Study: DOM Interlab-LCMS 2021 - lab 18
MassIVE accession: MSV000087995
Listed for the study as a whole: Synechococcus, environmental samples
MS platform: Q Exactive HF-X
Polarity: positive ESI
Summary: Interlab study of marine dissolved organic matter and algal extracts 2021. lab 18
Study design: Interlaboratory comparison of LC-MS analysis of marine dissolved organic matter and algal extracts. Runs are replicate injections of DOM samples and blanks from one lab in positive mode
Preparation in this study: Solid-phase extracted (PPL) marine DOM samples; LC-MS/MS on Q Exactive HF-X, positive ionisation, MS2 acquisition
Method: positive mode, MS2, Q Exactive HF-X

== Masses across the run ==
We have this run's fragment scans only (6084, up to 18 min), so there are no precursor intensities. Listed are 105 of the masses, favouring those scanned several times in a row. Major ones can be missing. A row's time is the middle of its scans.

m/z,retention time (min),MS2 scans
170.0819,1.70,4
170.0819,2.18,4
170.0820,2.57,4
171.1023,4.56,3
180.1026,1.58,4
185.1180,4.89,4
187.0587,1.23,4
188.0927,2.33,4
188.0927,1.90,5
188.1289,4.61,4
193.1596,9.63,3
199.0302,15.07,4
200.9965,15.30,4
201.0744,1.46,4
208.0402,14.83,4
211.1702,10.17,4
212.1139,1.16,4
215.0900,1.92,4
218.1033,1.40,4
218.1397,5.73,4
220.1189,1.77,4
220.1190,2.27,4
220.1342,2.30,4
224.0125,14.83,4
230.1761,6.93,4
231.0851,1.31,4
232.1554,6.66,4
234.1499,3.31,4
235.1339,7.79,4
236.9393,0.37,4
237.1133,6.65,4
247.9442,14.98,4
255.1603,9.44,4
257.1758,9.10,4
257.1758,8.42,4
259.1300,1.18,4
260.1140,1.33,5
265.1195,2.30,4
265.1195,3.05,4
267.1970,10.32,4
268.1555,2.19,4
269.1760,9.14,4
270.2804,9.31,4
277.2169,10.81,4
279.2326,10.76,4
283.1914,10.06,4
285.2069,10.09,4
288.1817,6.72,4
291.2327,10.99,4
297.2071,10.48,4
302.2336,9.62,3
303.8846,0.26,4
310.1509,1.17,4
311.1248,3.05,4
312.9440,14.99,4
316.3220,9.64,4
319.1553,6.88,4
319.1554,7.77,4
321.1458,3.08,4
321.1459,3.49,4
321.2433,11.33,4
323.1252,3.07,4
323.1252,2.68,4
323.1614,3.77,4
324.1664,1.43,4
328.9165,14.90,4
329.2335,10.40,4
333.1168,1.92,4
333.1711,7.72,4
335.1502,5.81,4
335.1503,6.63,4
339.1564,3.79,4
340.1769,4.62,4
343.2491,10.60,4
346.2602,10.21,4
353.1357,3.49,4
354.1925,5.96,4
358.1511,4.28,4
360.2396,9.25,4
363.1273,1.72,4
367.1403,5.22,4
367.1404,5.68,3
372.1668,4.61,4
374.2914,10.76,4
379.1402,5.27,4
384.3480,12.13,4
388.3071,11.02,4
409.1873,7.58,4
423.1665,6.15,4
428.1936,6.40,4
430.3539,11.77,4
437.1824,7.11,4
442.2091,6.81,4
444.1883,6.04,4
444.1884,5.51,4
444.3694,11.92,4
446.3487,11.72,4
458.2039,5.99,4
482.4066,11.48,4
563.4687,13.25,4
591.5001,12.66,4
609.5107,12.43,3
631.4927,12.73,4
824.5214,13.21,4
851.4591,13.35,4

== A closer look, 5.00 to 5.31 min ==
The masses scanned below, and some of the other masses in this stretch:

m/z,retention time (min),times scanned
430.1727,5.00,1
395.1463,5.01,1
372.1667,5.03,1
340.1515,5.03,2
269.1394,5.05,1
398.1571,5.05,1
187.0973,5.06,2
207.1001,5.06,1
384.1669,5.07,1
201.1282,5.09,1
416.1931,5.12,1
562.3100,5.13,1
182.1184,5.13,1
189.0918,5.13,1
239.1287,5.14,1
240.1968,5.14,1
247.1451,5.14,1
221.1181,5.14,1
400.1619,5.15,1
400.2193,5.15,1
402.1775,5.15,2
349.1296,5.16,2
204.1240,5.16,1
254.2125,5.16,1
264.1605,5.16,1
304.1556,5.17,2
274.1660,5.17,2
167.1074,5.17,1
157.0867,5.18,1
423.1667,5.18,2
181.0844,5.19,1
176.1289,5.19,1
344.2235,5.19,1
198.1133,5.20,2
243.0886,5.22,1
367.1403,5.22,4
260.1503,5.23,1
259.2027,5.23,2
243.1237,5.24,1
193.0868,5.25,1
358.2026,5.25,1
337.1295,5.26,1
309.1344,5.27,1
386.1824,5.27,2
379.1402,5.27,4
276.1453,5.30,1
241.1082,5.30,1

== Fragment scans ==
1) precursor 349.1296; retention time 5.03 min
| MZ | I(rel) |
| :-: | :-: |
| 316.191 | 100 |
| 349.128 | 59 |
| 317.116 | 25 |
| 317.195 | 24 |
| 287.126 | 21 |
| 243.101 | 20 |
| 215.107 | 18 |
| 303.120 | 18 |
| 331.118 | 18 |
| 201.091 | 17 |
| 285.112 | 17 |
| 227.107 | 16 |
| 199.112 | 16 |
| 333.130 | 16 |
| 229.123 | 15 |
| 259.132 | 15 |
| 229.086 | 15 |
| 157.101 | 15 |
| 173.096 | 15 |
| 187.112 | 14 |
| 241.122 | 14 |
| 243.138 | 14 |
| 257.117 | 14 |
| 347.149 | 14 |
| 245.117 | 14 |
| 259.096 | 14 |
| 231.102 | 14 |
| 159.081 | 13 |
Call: Tentative composition C18H21O7+.
Assigned peaks: 157.101: C12H13+; 159.081: C11H11O+; 173.096: C12H13O+; 187.112: C13H15O+; 199.112: C14H15O+; 201.091: C13H13O2+; 215.107: C14H15O2+; 227.107: C15H15O2+; 229.086: C14H13O3+; 229.123: C15H17O2+; 231.102: C14H15O3+; 241.122: C16H17O2+; 243.101: C15H15O3+; 243.138: C16H19O2+; 245.117: C15H17O3+; 257.117: C16H17O3+ loss of C2H4O4; 259.096: C15H15O4+ loss of C3H6O3; 285.112: C17H17O4+ loss of CH2O2 + H2O; 331.118: C18H19O6+ loss of H2O; 349.128: C18H21O7+ (precursor)

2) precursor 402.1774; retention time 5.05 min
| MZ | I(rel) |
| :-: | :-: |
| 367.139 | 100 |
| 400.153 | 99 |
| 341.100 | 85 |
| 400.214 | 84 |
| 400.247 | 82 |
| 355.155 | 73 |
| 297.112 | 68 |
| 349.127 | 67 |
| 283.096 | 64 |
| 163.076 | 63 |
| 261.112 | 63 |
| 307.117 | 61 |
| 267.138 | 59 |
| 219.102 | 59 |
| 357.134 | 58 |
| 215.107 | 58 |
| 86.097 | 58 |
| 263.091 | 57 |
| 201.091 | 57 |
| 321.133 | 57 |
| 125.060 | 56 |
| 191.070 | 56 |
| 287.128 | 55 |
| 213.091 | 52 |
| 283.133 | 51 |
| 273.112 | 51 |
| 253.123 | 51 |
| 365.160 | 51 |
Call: Tentative composition C18H28NO9+.
Assigned peaks: 125.060: C7H9O2+; 163.076: C10H11O2+; 191.070: C11H11O3+; 201.091: C13H13O2+; 213.091: C14H13O2+; 215.107: C14H15O2+; 219.102: C13H15O3+; 253.123: C17H17O2+; 261.112: C15H17O4+; 273.112: C16H17O4+; 283.096: C17H15O4+; 287.128: C17H19O4+; 321.133: C17H21O6+; 367.139: C18H23O8+ loss of H2O + NH3

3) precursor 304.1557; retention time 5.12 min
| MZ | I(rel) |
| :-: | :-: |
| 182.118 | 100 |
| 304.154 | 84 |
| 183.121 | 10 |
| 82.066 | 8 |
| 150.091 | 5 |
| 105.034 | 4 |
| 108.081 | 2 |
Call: Level 2: Cocaine | C17H21NO4 | [M+H]+ | COC(=O)C1C(OC(=O)c2ccccc2)CC2CCC1N2C. Class: Benzenoids > Benzene and substituted derivatives.
Assigned peaks: 82.066: C5H8N+; 105.034: C7H5O+ benzoyl; 108.081: C7H10N+; 150.091: C9H12NO+; 182.118: C10H16NO2+; 304.154: C17H22NO4+ (precursor)

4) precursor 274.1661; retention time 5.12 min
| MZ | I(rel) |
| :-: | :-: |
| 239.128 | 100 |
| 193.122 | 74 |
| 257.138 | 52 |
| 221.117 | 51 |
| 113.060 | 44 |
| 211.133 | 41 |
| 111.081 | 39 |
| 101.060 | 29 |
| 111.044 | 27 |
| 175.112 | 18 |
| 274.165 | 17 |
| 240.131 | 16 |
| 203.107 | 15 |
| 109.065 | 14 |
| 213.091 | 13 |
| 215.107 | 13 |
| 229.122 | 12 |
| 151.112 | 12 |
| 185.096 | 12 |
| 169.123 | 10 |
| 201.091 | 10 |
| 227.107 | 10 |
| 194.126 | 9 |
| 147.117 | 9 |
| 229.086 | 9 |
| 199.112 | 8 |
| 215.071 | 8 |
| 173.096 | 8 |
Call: Ion formula C13H24NO5+; adduct and structure open.
Assigned peaks: 101.060: C5H9O2+; 109.065: C7H9O+; 111.044: C6H7O2+; 111.081: C7H11O+; 113.060: C6H9O2+; 147.117: C11H15+; 151.112: C10H15O+; 169.123: C10H17O2+; 173.096: C12H13O+; 175.112: C12H15O+; 185.096: C13H13O+; 193.122: C12H17O2+; 203.107: C13H15O2+; 211.133: C12H19O3+ loss of CH5NO2; 221.117: C13H17O3+ loss of 2 H2O + NH3; 239.128: C13H19O4+ loss of H2O + NH3; 257.138: C13H21O5+ loss of NH3; 274.165: C13H24NO5+ (precursor)

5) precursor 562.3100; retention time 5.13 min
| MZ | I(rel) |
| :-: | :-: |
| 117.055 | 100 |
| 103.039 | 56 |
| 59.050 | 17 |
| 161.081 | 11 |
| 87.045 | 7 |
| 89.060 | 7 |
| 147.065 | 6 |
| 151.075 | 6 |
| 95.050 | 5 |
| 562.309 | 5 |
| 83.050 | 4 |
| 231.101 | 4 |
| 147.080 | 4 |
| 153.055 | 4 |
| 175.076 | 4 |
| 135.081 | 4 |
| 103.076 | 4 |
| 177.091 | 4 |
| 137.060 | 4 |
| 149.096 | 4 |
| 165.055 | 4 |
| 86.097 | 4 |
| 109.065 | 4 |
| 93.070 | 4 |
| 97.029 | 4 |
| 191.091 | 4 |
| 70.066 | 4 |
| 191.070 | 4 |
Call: Tentatively COC(=O)COCCOCCOCCOCCOCCOCCOCCOCCOCCOCC(=O)O (C23H44O14, [M+NH4]+). Class: Carboxylic acids and derivatives.
Assigned peaks: 59.050: C3H7O+; 83.050: C5H7O+; 87.045: C4H7O2+; 89.060: C4H9O2+; 93.070: C7H9+; 95.050: C6H7O+; 103.039: C4H7O3+; 103.076: C5H11O2+; 109.065: C7H9O+; 117.055: C5H9O3+; 135.081: C9H11O+; 137.060: C8H9O2+; 147.065: C6H11O4+; 147.080: C10H11O+; 149.096: C10H13O+; 151.075: C9H11O2+; 153.055: C8H9O3+; 161.081: C7H13O4+; 165.055: C9H9O3+; 175.076: C11H11O2+; 177.091: C11H13O2+; 231.101: C14H15O3+; 562.309: C23H48NO14+ (precursor)
Candidates for C23H44O14 [M+NH4]+, with the chance of each: 58% COC(=O)COCCOCCOCCOCCOCCOCCOCCOCCOCCOCC(=O)O; 42% none of these

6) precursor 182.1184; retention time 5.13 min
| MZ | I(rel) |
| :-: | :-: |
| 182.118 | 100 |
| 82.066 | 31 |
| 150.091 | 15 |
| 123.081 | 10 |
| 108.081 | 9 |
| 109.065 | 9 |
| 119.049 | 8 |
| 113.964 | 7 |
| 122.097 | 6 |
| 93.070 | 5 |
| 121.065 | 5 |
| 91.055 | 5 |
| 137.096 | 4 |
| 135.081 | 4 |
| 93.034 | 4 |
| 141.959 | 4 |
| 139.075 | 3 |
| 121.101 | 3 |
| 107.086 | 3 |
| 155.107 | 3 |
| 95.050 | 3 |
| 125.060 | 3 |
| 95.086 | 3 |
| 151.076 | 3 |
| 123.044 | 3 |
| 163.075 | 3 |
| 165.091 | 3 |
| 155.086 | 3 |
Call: Ion formula C10H16NO2+; adduct and structure open.
Assigned peaks: 82.066: C5H8N+; 91.055: C7H7+ loss of C3H9NO2; 93.034: C6H5O+ loss of C4H11NO; 93.070: C7H9+ loss of C3H7NO2; 95.050: C6H7O+ loss of C4H9NO; 95.086: C7H11+ loss of C3H5NO2; 107.086: C8H11+ loss of C2H5NO2; 108.081: C7H10N+ loss of C3H6O2; 109.065: C7H9O+ loss of C3H7NO; 119.049: C8H7O+; 121.065: C8H9O+ loss of C2H7NO; 121.101: C9H13+ loss of CH3NO2; 122.097: C8H12N+ loss of C2H4O2; 123.044: C7H7O2+ loss of C3H9N; 123.081: C8H11O+ loss of C2H5NO; 125.060: C7H9O2+ loss of C3H7N; 135.081: C9H11O+ loss of CH5NO; 137.096: C9H13O+ loss of CH3NO; 139.075: C8H11O2+ loss of C2H5N; 150.091: C9H12NO+ loss of CH4O; 151.076: C9H11O2+ loss of CH5N; 155.107: C9H15O2+ loss of HCN; 165.091: C10H13O2+ loss of NH3; 182.118: C10H16NO2+ (precursor)

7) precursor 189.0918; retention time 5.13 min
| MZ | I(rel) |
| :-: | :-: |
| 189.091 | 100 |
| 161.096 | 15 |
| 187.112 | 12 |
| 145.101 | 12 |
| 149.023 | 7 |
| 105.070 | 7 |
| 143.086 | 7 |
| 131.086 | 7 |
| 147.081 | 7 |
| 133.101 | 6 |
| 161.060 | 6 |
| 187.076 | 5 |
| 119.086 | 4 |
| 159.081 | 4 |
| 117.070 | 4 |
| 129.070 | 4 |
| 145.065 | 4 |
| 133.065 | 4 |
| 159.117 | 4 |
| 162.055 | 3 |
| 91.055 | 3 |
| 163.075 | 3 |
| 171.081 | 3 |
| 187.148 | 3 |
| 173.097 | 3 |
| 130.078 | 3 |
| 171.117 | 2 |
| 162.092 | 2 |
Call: Ion formula C12H13O2+; adduct and structure open.
Assigned peaks: 91.055: C7H7+ loss of C5H6O2; 105.070: C8H9+ loss of C4H4O2; 117.070: C9H9+ loss of C3H4O2; 119.086: C9H11+ loss of C3H2O2; 129.070: C10H9+ loss of C2H4O2; 130.078: C10H10+•; 131.086: C10H11+ loss of C2H2O2; 133.065: C9H9O+ loss of C3H4O; 133.101: C10H13+ loss of C2O2; 143.086: C11H11+ loss of CH2O2; 145.065: C10H9O+ loss of C2H4O; 145.101: C11H13+ loss of CO2; 147.081: C10H11O+ loss of C2H2O; 159.081: C11H11O+ loss of CH2O; 161.060: C10H9O2+ loss of C2H4; 161.096: C11H13O+ loss of CO; 163.075: C10H11O2+ loss of C2H2; 171.081: C12H11O+ loss of H2O; 189.091: C12H13O2+ (precursor)

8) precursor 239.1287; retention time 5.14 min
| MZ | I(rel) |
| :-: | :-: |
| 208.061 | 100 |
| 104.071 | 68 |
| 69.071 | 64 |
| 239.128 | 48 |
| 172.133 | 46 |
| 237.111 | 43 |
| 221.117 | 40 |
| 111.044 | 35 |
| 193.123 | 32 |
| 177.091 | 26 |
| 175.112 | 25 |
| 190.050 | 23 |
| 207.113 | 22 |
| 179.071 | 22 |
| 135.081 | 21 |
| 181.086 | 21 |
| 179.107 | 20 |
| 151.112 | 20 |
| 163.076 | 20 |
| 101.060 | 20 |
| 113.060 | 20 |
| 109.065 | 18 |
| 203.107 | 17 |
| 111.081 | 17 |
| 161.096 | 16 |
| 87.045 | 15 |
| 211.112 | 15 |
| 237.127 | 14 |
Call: Likely formula C13H18O4 ([M+H]+, ion C13H19O4+).
Assigned peaks: 69.071: C5H9+; 87.045: C4H7O2+; 101.060: C5H9O2+; 109.065: C7H9O+; 111.044: C6H7O2+; 111.081: C7H11O+; 113.060: C6H9O2+; 135.081: C9H11O+; 151.112: C10H15O+ loss of C3H4O3; 161.096: C11H13O+ loss of C2H6O3; 163.076: C10H11O2+ loss of C3H8O2; 175.112: C12H15O+ loss of CH2O2 + H2O; 177.091: C11H13O2+ loss of C2H6O2; 179.071: C10H11O3+ loss of C3H8O; 179.107: C11H15O2+ loss of C2H4O2; 181.086: C10H13O3+ loss of C3H6O; 193.123: C12H17O2+ loss of CH2O2; 203.107: C13H15O2+ loss of 2 H2O; 221.117: C13H17O3+ loss of H2O; 239.128: C13H19O4+ (precursor)

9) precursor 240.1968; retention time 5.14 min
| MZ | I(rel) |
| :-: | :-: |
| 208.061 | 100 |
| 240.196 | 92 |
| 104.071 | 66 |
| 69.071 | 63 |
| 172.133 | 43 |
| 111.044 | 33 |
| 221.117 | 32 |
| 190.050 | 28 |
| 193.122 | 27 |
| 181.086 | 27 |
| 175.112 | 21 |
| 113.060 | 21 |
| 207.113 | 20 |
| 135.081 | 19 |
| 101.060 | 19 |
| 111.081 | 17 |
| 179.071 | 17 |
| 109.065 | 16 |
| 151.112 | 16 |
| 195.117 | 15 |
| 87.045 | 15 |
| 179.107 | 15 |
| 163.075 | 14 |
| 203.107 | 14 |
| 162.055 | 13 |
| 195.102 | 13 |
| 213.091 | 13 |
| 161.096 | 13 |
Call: Tentative composition C14H26NO2+.

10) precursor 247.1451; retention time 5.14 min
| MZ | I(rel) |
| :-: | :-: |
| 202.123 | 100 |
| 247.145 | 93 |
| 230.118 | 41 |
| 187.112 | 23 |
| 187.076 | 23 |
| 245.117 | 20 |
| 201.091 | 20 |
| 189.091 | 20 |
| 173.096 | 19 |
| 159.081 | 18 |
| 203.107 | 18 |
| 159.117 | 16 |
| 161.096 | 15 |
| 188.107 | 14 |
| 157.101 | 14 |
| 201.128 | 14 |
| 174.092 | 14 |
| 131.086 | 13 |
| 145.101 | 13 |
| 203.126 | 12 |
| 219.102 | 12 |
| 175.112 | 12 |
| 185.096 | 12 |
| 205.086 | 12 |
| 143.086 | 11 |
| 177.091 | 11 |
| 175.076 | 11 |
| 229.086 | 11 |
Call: Ion formula C14H19N2O2+; adduct and structure open.
Assigned peaks: 131.086: C10H11+; 143.086: C11H11+; 145.101: C11H13+; 157.101: C12H13+ loss of C2H6N2O2; 159.081: C11H11O+ loss of C3H8N2O; 159.117: C12H15+ loss of C2H4N2O2; 161.096: C11H13O+ loss of C3H6N2O; 173.096: C12H13O+ loss of C2H6N2O; 174.092: C11H12NO+ loss of C3H7NO; 175.076: C11H11O2+ loss of C3H8N2; 175.112: C12H15O+ loss of C2H4N2O; 177.091: C11H13O2+ loss of C3H6N2; 185.096: C13H13O+ loss of CH6N2O; 187.076: C12H11O2+ loss of C2H8N2; 187.112: C13H15O+ loss of CH4N2O; 188.107: C12H14NO+ loss of C2H5NO; 189.091: C12H13O2+ loss of C2H6N2; 201.091: C13H13O2+ loss of CH6N2; 202.123: C13H16NO+ loss of CH3NO; 203.107: C13H15O2+ loss of CH4N2; 230.118: C14H16NO2+ loss of NH3; 247.145: C14H19N2O2+ (precursor)

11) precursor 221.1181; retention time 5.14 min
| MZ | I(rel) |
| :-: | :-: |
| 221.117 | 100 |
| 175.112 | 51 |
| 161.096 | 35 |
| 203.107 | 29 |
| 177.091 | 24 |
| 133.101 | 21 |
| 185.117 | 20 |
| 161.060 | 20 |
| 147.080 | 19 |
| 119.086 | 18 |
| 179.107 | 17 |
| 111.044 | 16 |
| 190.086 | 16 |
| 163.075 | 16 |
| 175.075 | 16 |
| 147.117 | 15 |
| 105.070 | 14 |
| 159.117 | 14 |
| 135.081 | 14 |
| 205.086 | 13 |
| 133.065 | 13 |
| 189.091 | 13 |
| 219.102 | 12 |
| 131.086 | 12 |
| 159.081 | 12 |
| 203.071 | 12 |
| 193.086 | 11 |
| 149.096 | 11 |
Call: Ion formula C13H17O3+; adduct and structure open.
Assigned peaks: 105.070: C8H9+; 111.044: C6H7O2+; 119.086: C9H11+; 131.086: C10H11+ loss of C3H6O3; 133.065: C9H9O+ loss of C4H8O2; 133.101: C10H13+ loss of C3H4O3; 135.081: C9H11O+ loss of C4H6O2; 147.080: C10H11O+ loss of C3H6O2; 147.117: C11H15+ loss of C2H2O3; 149.096: C10H13O+ loss of C3H4O2; 159.081: C11H11O+ loss of C2H6O2; 159.117: C12H15+ loss of CH2O3; 161.060: C10H9O2+ loss of C3H8O; 161.096: C11H13O+ loss of C2H4O2; 163.075: C10H11O2+ loss of C3H6O; 175.075: C11H11O2+ loss of C2H6O; 175.112: C12H15O+ loss of CH2O2; 177.091: C11H13O2+ loss of C2H4O; 179.107: C11H15O2+ loss of C2H2O; 189.091: C12H13O2+ loss of CH4O; 193.086: C11H13O3+ loss of C2H4; 203.107: C13H15O2+ loss of H2O; 205.086: C12H13O3+ loss of CH4; 221.117: C13H17O3+ (precursor)

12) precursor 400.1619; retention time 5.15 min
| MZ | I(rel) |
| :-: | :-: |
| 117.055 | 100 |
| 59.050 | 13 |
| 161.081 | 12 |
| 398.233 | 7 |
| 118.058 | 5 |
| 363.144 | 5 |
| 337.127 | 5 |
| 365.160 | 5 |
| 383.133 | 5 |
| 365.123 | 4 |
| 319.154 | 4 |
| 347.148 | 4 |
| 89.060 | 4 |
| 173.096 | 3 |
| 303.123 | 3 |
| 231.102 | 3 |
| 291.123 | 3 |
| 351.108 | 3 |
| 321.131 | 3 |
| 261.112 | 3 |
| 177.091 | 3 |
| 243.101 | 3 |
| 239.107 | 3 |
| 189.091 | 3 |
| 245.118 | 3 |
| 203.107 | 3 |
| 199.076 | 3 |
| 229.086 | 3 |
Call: Tentative composition C18H26NO9+.
Assigned peaks: 59.050: C3H7O+; 117.055: C5H9O3+; 161.081: C7H13O4+; 365.123: C18H21O8+ loss of H2O + NH3; 383.133: C18H23O9+ loss of NH3

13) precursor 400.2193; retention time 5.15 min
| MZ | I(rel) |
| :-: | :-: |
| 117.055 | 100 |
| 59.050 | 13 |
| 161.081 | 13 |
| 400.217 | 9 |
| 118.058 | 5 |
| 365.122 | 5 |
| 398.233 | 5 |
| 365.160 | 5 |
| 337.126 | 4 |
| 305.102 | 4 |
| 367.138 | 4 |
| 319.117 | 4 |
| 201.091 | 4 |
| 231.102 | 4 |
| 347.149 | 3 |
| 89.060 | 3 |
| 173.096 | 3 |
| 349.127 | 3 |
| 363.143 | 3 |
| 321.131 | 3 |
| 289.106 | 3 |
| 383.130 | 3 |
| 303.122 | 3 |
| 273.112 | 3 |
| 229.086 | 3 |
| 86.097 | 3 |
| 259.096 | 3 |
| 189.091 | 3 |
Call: Tentative formulas, best first: C16H34NO10+ 0.41. Low-mass fragments fit 117.055 C5H9O3+, 59.050 C3H7O+.

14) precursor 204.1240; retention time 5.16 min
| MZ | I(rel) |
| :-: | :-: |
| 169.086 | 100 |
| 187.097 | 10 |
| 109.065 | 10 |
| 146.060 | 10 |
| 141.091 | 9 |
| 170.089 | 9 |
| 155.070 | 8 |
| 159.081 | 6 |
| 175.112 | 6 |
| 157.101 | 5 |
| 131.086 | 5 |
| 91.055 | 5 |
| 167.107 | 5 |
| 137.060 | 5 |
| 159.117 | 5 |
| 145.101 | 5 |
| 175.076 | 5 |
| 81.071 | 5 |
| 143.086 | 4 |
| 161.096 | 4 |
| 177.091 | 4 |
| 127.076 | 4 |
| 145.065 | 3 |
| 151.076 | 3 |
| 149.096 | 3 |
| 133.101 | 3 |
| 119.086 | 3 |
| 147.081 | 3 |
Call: Likely formula C9H14O4 ([M+NH4]+, ion C9H18NO4+).
Assigned peaks: 81.071: C6H9+; 91.055: C7H7+; 109.065: C7H9O+; 137.060: C8H9O2+; 141.091: C8H13O2+ loss of CH5NO2; 155.070: C8H11O3+; 169.086: C9H13O3+ loss of H2O + NH3; 187.097: C9H15O4+ loss of NH3

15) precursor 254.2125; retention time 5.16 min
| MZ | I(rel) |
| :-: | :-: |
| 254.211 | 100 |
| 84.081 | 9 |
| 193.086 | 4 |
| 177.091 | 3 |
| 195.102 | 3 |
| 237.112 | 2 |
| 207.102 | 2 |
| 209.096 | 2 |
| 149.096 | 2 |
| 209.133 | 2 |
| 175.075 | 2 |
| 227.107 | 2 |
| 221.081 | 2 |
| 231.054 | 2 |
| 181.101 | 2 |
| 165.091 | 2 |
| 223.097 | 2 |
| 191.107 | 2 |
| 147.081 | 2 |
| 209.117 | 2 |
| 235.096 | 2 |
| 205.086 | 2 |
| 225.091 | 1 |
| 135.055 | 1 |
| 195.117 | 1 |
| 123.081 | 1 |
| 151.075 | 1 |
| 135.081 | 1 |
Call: Tentative composition C15H28NO2+.

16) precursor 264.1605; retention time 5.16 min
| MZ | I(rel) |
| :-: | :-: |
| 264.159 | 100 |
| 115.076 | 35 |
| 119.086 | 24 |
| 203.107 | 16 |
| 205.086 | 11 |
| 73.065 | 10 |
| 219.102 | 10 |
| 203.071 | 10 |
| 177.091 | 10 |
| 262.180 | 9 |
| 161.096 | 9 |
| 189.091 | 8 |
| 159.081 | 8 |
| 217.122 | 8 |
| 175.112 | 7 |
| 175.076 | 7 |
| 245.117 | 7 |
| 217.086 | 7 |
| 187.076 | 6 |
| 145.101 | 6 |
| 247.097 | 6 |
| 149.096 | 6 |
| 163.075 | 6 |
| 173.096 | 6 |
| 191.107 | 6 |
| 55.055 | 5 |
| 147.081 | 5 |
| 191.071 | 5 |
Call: Likely formula C15H18O3 ([M+NH4]+, ion C15H22NO3+).
Assigned peaks: 55.055: C4H7+; 73.065: C4H9O+; 115.076: C6H11O2+; 119.086: C9H11+; 145.101: C11H13+; 147.081: C10H11O+; 149.096: C10H13O+; 159.081: C11H11O+; 161.096: C11H13O+; 163.075: C10H11O2+; 173.096: C12H13O+ loss of C3H9NO2; 175.076: C11H11O2+ loss of C4H11NO; 175.112: C12H15O+ loss of C3H7NO2; 177.091: C11H13O2+ loss of C4H9NO; 187.076: C12H11O2+; 189.091: C12H13O2+ loss of C3H9NO; 191.071: C11H11O3+ loss of C4H11N; 191.107: C12H15O2+ loss of C3H7NO; 203.107: C13H15O2+ loss of C2H7NO; 205.086: C12H13O3+ loss of C3H9N; 217.122: C14H17O2+ loss of CH5NO; 219.102: C13H15O3+ loss of C2H7N; 264.159: C15H22NO3+ (precursor)

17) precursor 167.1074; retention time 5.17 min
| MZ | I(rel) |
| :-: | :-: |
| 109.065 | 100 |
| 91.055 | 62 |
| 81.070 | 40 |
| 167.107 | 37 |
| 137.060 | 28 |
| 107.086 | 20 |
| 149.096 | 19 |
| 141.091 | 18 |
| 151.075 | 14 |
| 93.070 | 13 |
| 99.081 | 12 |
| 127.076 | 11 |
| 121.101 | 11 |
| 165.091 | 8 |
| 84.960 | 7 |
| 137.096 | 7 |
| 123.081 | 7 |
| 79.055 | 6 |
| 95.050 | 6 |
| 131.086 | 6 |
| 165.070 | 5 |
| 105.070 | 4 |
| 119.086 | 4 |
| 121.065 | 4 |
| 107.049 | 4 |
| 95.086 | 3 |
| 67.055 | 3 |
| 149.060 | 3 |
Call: Ion formula C10H15O2+; adduct and structure open.
Assigned peaks: 79.055: C6H7+ loss of C4H8O2; 81.070: C6H9+ loss of C4H6O2; 91.055: C7H7+ loss of C3H8O2; 93.070: C7H9+ loss of C3H6O2; 95.050: C6H7O+ loss of C4H8O; 99.081: C6H11O+ loss of C4H4O; 105.070: C8H9+ loss of C2H6O2; 107.086: C8H11+ loss of C2H4O2; 109.065: C7H9O+ loss of C3H6O; 121.101: C9H13+ loss of CH2O2; 123.081: C8H11O+ loss of C2H4O; 127.076: C7H11O2+ loss of C3H4; 131.086: C10H11+ loss of 2 H2O; 137.060: C8H9O2+ loss of C2H6; 137.096: C9H13O+ loss of CH2O; 141.091: C8H13O2+ loss of C2H2; 149.096: C10H13O+ loss of H2O; 151.075: C9H11O2+ loss of CH4; 167.107: C10H15O2+ (precursor)

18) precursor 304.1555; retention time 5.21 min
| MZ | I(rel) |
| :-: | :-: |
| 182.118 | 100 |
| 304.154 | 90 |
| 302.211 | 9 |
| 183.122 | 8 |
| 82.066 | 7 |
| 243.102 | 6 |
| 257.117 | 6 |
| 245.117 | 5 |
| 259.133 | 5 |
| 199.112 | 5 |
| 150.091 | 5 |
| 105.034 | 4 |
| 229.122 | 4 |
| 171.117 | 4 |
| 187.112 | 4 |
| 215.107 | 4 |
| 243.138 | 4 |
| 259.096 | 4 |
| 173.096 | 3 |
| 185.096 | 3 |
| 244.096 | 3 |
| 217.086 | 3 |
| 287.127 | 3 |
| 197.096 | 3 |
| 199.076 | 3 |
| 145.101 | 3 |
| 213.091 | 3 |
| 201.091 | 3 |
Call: Likely formula C17H21NO4 ([M+H]+, ion C17H22NO4+).
Assigned peaks: 82.066: C5H8N+; 105.034: C7H5O+; 150.091: C9H12NO+; 171.117: C13H15+; 182.118: C10H16NO2+; 199.112: C14H15O+; 229.122: C15H17O2+ loss of C2H5NO2; 243.102: C15H15O3+ loss of C2H7NO; 245.117: C15H17O3+ loss of C2H5NO; 257.117: C16H17O3+ loss of CH5NO; 259.133: C16H19O3+ loss of CH3NO; 304.154: C17H22NO4+ (precursor)

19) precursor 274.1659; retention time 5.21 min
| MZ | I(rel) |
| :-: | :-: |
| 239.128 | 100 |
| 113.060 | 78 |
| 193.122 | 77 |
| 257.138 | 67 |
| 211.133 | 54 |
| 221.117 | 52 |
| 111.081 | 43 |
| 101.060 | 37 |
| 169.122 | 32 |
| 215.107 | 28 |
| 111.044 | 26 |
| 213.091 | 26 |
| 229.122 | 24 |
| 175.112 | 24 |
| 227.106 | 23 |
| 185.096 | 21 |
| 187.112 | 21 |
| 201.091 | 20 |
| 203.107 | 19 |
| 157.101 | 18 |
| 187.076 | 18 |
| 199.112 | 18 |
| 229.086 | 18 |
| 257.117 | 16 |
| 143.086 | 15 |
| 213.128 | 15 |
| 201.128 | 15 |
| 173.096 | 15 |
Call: Ion formula C13H24NO5+; adduct and structure open.
Assigned peaks: 101.060: C5H9O2+; 111.044: C6H7O2+; 111.081: C7H11O+; 113.060: C6H9O2+; 143.086: C11H11+; 157.101: C12H13+; 169.122: C10H17O2+; 173.096: C12H13O+; 175.112: C12H15O+; 185.096: C13H13O+; 193.122: C12H17O2+; 203.107: C13H15O2+; 211.133: C12H19O3+ loss of CH5NO2; 221.117: C13H17O3+ loss of 2 H2O + NH3; 239.128: C13H19O4+ loss of H2O + NH3; 257.138: C13H21O5+ loss of NH3

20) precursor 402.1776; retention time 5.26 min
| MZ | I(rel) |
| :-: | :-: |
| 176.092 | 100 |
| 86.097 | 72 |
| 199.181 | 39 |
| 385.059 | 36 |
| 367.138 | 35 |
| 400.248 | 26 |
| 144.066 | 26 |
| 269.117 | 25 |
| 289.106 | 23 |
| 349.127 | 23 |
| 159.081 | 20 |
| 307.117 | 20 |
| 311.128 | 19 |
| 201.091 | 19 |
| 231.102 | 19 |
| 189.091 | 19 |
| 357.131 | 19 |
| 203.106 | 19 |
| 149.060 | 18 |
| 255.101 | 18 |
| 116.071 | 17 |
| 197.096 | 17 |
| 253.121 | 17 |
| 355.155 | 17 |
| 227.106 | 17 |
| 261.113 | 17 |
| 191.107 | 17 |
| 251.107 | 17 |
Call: Low-mass fragments fit 144.066 C6H10NO3+, 116.071 C5H10NO2+, 86.097 C5H12N+. Possible markers: 86.097 (leucine or isoleucine immonium).

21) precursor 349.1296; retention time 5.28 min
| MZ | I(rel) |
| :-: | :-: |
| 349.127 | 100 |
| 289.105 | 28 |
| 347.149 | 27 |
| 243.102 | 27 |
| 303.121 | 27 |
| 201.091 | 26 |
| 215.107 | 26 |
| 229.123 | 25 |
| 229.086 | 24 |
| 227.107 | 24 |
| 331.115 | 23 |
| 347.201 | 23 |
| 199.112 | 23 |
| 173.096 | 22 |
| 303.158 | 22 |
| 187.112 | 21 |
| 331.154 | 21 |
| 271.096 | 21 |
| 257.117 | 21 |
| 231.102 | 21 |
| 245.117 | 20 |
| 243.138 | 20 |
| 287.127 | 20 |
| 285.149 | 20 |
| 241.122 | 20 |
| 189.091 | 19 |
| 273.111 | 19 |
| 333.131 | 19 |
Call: Likely formula C18H20O7 ([M+H]+, ion C18H21O7+).
Assigned peaks: 173.096: C12H13O+; 187.112: C13H15O+; 189.091: C12H13O2+; 199.112: C14H15O+; 201.091: C13H13O2+; 215.107: C14H15O2+; 227.107: C15H15O2+; 229.086: C14H13O3+; 229.123: C15H17O2+; 231.102: C14H15O3+; 241.122: C16H17O2+; 243.102: C15H15O3+; 243.138: C16H19O2+; 245.117: C15H17O3+; 257.117: C16H17O3+ loss of C2H4O4; 287.127: C17H19O4+ loss of CH2O3; 349.127: C18H21O7+ (precursor)

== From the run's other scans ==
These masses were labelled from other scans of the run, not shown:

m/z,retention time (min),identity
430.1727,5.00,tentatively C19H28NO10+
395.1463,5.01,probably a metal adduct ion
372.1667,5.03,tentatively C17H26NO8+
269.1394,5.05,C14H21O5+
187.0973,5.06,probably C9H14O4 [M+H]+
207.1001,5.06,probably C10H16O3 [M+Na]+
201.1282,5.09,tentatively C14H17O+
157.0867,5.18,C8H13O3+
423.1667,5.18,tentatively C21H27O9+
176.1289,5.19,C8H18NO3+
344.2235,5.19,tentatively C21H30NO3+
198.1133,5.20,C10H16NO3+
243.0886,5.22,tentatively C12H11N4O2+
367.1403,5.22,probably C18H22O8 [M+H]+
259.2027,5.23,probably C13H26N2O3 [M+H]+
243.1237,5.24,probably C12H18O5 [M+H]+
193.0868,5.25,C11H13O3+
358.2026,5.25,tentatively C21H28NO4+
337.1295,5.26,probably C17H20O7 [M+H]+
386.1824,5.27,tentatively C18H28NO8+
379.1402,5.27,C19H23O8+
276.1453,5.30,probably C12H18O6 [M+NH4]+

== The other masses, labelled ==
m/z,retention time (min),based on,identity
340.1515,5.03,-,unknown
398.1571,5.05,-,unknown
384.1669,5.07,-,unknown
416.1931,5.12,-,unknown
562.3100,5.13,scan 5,"tentatively COC(=O)COCCOCCOCCOCCOCCOCCOCCOCCOCCOCC(=O)O, C23H44O14 [M+NH4]+, usually a lab contaminant"
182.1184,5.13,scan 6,C10H16NO2+
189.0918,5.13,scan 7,C12H13O2+
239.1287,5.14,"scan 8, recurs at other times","probably C13H18O4 [M+H]+ (perhaps background, or a peak's tail)"
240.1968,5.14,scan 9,tentatively C14H26NO2+
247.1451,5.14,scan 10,C14H19N2O2+
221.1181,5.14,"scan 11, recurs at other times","C13H17O3+ (perhaps background, or a peak's tail)"
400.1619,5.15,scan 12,tentatively C18H26NO9+
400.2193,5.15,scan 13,unknown
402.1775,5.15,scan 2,tentatively C18H28NO9+
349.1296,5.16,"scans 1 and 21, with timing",probably [M+H-H2O]+ of the molecule that gives 367.1403 (C18H22O8)
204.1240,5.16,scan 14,probably C9H14O4 [M+NH4]+
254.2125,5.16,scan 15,tentatively C15H28NO2+
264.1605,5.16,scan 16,probably C15H18O3 [M+NH4]+
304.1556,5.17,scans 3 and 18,"putatively Cocaine, C17H21NO4 [M+H]+"
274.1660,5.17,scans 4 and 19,C13H24NO5+
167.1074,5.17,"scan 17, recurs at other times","C10H15O2+ (perhaps background, or a peak's tail)"
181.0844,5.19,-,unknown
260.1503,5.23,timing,probably [M+NH4]+ of the molecule that gives 243.1237 (C12H18O5)
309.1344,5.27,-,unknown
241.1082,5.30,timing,probably [M+H-H2O]+ of the molecule that gives 276.1453 (C12H18O6)

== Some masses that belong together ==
- At 5.22 min, 2 masses probably come from one molecule, C18H22O8: 367.1403 [M+H]+ and 349.1296 [M+H-H2O]+.
- At 5.24 min, 2 masses probably come from one molecule, C12H18O5: 243.1237 [M+H]+ and 260.1503 [M+NH4]+.
- At 5.30 min, 2 masses probably come from one molecule, C12H18O6: 276.1453 [M+NH4]+ and 241.1082 [M+H-H2O]+.